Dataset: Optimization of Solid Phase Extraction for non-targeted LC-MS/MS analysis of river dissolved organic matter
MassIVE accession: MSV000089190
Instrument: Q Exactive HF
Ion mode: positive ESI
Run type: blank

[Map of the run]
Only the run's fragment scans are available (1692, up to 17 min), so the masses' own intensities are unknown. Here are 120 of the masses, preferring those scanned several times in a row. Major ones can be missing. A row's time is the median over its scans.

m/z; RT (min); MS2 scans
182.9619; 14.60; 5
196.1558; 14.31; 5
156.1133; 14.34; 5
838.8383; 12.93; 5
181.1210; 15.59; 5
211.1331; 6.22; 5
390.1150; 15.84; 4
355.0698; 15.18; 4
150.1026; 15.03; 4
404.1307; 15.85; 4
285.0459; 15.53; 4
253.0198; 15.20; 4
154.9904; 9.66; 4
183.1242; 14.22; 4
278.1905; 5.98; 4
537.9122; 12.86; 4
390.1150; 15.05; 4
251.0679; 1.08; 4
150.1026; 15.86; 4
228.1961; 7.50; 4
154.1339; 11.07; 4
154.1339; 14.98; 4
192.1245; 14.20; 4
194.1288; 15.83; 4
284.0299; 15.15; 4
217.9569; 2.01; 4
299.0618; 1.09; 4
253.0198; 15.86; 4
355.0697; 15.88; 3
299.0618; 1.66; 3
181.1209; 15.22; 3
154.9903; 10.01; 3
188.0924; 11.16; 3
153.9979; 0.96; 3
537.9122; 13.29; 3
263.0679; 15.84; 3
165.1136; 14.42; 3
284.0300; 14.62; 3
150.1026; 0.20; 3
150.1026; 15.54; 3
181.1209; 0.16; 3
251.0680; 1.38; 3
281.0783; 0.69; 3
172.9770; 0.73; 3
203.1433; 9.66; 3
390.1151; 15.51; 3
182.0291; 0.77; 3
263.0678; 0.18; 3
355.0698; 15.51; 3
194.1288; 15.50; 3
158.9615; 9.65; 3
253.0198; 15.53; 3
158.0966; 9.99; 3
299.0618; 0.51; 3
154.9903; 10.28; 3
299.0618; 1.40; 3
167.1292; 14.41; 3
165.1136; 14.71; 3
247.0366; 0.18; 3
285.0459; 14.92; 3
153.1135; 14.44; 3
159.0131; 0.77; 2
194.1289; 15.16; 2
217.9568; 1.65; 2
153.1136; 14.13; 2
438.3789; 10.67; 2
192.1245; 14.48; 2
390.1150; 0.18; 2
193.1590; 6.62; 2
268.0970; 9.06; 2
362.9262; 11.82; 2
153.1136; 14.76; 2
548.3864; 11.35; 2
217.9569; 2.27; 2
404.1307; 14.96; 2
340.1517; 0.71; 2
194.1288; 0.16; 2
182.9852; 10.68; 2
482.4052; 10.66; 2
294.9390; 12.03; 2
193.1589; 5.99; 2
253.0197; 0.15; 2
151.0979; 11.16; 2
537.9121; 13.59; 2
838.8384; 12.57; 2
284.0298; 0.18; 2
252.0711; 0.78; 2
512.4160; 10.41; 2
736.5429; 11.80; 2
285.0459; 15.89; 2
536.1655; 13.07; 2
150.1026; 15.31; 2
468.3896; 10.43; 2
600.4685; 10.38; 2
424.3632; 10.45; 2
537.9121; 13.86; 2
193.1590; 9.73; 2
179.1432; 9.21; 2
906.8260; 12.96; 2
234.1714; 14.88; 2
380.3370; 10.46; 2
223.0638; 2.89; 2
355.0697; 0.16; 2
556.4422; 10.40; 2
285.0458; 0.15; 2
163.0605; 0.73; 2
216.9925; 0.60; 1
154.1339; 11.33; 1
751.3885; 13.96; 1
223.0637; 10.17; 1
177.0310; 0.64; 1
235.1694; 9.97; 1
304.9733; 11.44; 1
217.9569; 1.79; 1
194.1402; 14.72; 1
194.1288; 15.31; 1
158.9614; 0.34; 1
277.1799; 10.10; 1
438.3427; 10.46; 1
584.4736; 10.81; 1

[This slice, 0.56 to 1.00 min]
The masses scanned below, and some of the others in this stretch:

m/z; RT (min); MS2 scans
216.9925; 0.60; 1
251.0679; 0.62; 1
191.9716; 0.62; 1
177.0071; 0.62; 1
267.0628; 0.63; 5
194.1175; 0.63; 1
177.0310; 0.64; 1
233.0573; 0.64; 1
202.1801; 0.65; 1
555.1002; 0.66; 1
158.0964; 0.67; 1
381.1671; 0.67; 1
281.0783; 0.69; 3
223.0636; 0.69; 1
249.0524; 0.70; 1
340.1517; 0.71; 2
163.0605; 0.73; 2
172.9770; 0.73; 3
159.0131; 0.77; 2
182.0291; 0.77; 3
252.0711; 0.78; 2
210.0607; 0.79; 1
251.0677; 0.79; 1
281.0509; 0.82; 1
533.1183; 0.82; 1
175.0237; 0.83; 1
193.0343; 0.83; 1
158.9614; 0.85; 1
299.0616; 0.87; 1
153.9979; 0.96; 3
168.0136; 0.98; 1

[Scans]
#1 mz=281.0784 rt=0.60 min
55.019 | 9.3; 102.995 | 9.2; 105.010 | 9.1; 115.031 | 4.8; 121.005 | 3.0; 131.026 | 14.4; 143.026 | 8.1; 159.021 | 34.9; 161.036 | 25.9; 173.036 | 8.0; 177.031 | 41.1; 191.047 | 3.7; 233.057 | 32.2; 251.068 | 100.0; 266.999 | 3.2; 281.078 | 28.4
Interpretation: Reads as calcium adduct ion (CaC8H19NO7+).

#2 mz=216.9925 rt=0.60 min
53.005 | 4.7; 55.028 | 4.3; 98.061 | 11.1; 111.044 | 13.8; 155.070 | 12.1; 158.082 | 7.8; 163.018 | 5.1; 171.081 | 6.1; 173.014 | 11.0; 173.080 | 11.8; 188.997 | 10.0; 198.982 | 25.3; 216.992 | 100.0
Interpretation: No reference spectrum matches. Formula: undetermined. Neutral losses: H2O to 198.982, CO to 188.997.

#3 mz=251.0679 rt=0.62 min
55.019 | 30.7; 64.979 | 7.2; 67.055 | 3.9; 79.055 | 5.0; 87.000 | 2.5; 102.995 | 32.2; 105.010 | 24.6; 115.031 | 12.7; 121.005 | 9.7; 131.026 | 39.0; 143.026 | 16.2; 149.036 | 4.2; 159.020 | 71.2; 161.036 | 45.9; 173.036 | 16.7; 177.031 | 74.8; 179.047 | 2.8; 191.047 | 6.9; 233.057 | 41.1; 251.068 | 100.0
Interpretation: [M+H]+ of C9H15O6P; best candidate, uncertain: TCEP, O=C(O)CCP(CCC(=O)O)CCC(=O)O.
Ranked candidates for C9H15O6P [M+H]+: 0.60 TCEP, O=C(O)CCP(CCC(=O)O)CCC(=O)O; 0.05 C=C(CP(CCC(=O)O)CCC(=O)O)OO; 0.35 none of these
Peaks: 55.019 C3H3O+; 67.055 C5H7+; 79.055 C6H7+; 121.005 C3H6O3P+; 149.036 C5H10O3P+; 159.020 C6H8O3P+ (C3H8O3 lost); 161.036 C6H10O3P+ (C3H6O3 lost); 173.036 C7H10O3P+ (C2H6O3 lost); 177.031 C6H10O4P+ (C3H6O2 lost); 191.047 C7H12O4P+ (C2H4O2 lost); 233.057 C9H14O5P+ (H2O lost); 251.068 C9H16O6P+ precursor

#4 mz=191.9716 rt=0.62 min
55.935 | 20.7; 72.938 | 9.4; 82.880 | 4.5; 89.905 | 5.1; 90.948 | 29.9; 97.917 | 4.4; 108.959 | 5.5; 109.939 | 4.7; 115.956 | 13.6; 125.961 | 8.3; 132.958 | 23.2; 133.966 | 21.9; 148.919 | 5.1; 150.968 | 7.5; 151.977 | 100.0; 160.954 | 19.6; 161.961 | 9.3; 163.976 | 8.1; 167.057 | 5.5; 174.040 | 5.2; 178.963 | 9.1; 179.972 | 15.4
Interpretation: Likely inorganic or metal-containing ion.

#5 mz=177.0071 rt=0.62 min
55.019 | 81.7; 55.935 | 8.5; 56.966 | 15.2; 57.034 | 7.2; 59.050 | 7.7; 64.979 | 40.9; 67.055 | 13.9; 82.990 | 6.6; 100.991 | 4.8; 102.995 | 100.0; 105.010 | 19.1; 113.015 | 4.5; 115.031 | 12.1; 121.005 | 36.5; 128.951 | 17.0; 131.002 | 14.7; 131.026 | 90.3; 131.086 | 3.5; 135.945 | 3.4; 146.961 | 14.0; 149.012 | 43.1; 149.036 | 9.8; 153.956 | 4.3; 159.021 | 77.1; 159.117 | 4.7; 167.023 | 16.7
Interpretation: Reads as calcium adduct ion (CaC4H9O5+).

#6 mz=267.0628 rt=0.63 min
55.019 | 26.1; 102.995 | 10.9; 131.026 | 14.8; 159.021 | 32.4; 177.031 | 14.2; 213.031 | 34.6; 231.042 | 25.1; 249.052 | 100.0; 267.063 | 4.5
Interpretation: [M+H]+ of C9H15O7P; best candidate, uncertain: 3-[bis(2-carboxyethyl)phosphoryl]propanoic acid, O=C(O)CCP(=O)(CCC(=O)O)CCC(=O)O.
Ranked candidates for C9H15O7P [M+H]+: 0.55 3-[bis(2-carboxyethyl)phosphoryl]propanoic acid, O=C(O)CCP(=O)(CCC(=O)O)CCC(=O)O; 0.45 none of these
Peaks: 55.019 C3H3O+; 159.021 C6H8O3P+; 177.031 C6H10O4P+ (C3H6O3 lost); 213.031 C9H10O4P+ (3 H2O lost); 231.042 C9H12O5P+ (2 H2O lost); 249.052 C9H14O6P+ (H2O lost); 267.063 C9H16O7P+ precursor

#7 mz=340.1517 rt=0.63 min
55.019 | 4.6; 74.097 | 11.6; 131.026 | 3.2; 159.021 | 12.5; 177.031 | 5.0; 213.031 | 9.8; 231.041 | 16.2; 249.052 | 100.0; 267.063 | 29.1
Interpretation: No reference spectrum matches. Tentative formulas, best first: C13H27NO7P+ 0.31. By mass alone: 74.097 C4H12N+.

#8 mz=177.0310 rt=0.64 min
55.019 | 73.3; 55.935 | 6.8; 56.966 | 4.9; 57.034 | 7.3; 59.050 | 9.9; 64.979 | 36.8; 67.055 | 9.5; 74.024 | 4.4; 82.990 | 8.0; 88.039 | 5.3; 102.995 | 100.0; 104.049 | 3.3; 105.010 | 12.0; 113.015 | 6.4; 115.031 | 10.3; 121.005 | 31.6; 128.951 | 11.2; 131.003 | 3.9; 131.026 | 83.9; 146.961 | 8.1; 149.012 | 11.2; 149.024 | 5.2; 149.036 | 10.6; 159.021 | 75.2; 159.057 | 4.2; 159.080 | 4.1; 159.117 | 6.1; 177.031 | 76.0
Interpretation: Best ion formula, uncertain: C6H10O4P+. May be an in-source fragment.
Peaks: 55.019 C3H3O+; 57.034 C3H5O+; 59.050 C3H7O+; 67.055 C5H7+; 82.990 H4O3P+ (C6H6O lost); 121.005 C3H6O3P+ (C3H4O lost); 149.036 C5H10O3P+ (CO lost); 159.021 C6H8O3P+ (H2O lost); 177.031 C6H10O4P+ precursor

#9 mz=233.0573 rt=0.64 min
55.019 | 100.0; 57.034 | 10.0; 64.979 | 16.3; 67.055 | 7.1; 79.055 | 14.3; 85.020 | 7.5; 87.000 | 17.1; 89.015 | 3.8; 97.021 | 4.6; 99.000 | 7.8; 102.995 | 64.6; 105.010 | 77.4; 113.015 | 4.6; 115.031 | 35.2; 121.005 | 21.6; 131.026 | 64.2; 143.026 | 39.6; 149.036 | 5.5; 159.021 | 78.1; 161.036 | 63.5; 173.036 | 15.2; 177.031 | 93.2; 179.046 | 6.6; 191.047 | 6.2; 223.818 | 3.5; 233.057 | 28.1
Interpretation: Elutes with scan 3, and the two masses fit one molecule, C9H15O6P, as [M+H]+ there and [M+H-H2O]+ here. [M+H-H2O]+ of C9H15O6P; best candidate, uncertain: TCEP, O=C(O)CCP(CCC(=O)O)CCC(=O)O.
Ranked candidates for C9H15O6P [M+H-H2O]+: 0.52 TCEP, O=C(O)CCP(CCC(=O)O)CCC(=O)O; 0.03 O=CCCP(=O)(CCC(=O)O)CCC(=O)O (in silico); 0.45 none of these
Peaks: 55.019 C3H3O+; 57.034 C3H5O+; 67.055 C5H7+; 79.055 C6H7+; 121.005 C3H6O3P+; 149.036 C5H10O3P+ (C4H4O2 lost); 159.021 C6H8O3P+ (C3H6O2 lost); 161.036 C6H10O3P+ (C3H4O2 lost); 173.036 C7H10O3P+ (C2H4O2 lost); 177.031 C6H10O4P+ (C3H4O lost); 191.047 C7H12O4P+ (C2H2O lost); 233.057 C9H14O5P+ precursor

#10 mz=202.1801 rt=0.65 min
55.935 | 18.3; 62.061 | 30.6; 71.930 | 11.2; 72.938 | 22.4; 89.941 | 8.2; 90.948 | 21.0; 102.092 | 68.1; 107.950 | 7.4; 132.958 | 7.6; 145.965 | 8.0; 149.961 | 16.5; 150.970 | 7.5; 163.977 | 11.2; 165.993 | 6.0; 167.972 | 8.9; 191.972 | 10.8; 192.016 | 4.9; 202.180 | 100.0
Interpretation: Best ion formula, uncertain: C11H24NO2+.

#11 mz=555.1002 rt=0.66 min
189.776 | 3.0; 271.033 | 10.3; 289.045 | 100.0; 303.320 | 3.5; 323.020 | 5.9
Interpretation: C18H30NaO14P2+; most likely C9H15O7P as [2M+Na]+. No structure assigned. This ion alone may not settle the call.
Peaks: 289.045 C9H15NaO7P+

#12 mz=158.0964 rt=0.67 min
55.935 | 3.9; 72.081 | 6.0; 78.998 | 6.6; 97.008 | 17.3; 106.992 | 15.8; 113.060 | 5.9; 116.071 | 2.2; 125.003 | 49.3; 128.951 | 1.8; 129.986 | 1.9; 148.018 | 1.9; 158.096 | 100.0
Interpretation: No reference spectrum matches. Formula: undetermined.

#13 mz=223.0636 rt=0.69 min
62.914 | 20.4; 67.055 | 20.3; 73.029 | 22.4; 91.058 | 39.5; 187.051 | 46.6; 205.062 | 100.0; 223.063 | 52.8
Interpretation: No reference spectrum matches. Formula: undetermined. By mass alone: 73.029 C3H5O2+, 67.055 C5H7+.

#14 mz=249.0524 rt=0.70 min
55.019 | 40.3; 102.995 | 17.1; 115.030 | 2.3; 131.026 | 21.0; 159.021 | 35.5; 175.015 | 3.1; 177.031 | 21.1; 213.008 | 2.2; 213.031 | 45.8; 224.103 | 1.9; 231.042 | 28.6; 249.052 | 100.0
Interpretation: Best ion formula, uncertain: C9H14O6P+.
Peaks: 55.019 C3H3O+; 159.021 C6H8O3P+ (C3H6O3 lost); 175.015 C6H8O4P+ (C3H6O2 lost); 177.031 C6H10O4P+ (C3H4O2 lost); 213.031 C9H10O4P+ (2 H2O lost); 231.042 C9H12O5P+ (H2O lost); 249.052 C9H14O6P+ precursor

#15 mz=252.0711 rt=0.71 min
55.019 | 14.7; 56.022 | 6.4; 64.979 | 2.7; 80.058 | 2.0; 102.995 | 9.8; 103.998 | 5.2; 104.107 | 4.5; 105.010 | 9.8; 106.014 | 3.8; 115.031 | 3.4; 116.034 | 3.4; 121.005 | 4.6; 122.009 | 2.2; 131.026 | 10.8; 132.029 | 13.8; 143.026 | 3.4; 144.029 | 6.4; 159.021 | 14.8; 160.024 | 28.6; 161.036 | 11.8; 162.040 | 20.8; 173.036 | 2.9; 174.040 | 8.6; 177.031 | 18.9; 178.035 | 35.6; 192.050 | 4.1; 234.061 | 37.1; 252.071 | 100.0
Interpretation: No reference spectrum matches. Formula: undetermined. Neutral losses: H2O to 234.061, C2H4O2 to 192.050. By mass alone: 116.034 C4H6NO3+, 55.019 C3H3O+.

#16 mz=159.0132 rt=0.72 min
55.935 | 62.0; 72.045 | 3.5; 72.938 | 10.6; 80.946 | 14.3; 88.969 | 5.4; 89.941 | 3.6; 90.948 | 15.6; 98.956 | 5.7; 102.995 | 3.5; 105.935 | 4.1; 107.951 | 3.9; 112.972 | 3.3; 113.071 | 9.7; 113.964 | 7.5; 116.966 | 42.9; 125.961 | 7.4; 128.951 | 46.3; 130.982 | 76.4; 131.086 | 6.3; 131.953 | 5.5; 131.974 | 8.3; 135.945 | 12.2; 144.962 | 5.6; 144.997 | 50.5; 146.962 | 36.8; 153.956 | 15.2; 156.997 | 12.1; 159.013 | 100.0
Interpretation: Likely inorganic or metal-containing ion.

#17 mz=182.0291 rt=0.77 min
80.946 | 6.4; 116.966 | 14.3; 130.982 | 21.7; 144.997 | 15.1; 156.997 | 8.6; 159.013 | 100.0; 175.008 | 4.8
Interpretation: Likely inorganic or metal-containing ion. This scan alone may not settle the call.

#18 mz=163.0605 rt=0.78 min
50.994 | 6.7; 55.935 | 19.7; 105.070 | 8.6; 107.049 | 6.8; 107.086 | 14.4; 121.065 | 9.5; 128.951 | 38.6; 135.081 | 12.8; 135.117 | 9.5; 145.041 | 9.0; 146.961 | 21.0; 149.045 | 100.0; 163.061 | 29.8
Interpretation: Likely siloxane background ion. This scan alone may not settle the call.

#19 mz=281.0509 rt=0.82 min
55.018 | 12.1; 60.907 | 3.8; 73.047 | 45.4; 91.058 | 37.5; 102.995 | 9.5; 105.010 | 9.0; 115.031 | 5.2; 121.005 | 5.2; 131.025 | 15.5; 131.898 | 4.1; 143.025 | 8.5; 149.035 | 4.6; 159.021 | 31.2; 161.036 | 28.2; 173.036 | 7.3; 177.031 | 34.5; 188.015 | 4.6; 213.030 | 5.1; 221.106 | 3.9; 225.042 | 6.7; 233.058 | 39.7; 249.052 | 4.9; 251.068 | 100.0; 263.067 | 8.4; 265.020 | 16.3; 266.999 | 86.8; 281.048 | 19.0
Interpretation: Likely siloxane background ion. This scan alone may not settle the call.

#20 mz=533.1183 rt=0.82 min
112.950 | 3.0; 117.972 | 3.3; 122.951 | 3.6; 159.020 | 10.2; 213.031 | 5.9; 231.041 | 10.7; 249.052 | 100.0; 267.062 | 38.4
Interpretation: Best ion formula, uncertain: C18H31O14P2+. This ion alone may not settle the call.
Peaks: 159.020 C6H8O3P+; 213.031 C9H10O4P+; 249.052 C9H14O6P+

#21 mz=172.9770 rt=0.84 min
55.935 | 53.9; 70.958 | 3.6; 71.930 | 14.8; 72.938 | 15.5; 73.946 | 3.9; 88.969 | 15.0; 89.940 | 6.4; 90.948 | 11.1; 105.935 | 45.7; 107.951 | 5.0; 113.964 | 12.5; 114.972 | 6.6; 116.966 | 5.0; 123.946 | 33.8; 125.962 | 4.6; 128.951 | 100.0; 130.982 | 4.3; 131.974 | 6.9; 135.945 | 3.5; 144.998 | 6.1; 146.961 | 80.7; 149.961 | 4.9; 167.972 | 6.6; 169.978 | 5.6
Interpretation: Likely inorganic or metal-containing ion.

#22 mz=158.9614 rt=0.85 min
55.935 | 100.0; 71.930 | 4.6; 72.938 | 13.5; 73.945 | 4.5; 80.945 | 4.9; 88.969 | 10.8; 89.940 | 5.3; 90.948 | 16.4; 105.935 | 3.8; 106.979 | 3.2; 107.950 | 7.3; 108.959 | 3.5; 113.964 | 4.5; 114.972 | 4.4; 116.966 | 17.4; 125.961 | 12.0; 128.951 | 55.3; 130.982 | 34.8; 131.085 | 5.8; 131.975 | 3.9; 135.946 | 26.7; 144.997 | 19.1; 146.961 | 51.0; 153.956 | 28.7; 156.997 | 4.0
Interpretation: Likely salt cluster ion.

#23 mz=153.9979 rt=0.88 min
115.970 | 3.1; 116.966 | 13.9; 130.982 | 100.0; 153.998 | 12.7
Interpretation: Likely inorganic or metal-containing ion.

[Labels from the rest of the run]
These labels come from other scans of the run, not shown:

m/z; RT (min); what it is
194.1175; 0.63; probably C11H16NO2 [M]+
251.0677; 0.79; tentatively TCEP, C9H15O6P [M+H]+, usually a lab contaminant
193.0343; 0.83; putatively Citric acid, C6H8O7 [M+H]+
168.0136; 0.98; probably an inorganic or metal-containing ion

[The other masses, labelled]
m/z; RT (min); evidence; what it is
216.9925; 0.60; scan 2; not assigned
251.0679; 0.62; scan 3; tentatively TCEP, C9H15O6P [M+H]+, usually a lab contaminant
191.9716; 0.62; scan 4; probably an inorganic or metal-containing ion
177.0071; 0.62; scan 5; probably a calcium adduct ion
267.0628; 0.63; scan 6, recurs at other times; tentatively 3-[bis(2-carboxyethyl)phosphoryl]propanoic acid, C9H15O7P [M+H]+ (perhaps background, or a peak's tail)
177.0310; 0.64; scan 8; tentatively C6H10O4P+
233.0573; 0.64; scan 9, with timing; probably [M+H-H2O]+ of the molecule that gives 251.0679 (tentatively TCEP), usually a lab contaminant
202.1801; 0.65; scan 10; tentatively C11H24NO2+
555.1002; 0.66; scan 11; probably C9H15O7P [2M+Na]+
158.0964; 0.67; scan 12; not assigned
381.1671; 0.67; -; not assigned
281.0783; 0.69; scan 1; probably a calcium adduct ion
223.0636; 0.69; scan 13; not assigned
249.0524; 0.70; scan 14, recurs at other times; tentatively C9H14O6P+ (perhaps background, or a peak's tail)
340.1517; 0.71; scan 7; not assigned
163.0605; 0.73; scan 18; probably a siloxane background ion
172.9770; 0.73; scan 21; probably an inorganic or metal-containing ion
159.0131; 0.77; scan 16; probably an inorganic or metal-containing ion
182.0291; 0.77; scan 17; probably an inorganic or metal-containing ion
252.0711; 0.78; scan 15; not assigned
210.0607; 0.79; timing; probably [M+NH4]+ of the molecule that gives 193.0343 (putatively Citric acid)
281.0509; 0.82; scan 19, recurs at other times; probably a siloxane background ion (perhaps background, or a peak's tail)
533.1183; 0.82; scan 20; tentatively C18H31O14P2+
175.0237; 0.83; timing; probably [M+H-H2O]+ of the molecule that gives 193.0343 (putatively Citric acid)
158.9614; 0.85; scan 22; probably a salt cluster ion
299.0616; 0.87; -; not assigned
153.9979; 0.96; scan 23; probably an inorganic or metal-containing ion

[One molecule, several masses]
- At 0.62 min, 2 masses probably come from one molecule, tentatively TCEP (C9H15O6P), usually a lab contaminant: 251.0679 [M+H]+ and 233.0573 [M+H-H2O]+.
- At 0.83 min, 3 masses probably come from one molecule, putatively Citric acid (C6H8O7): 193.0343 [M+H]+, 210.0607 [M+NH4]+ and 175.0237 [M+H-H2O]+.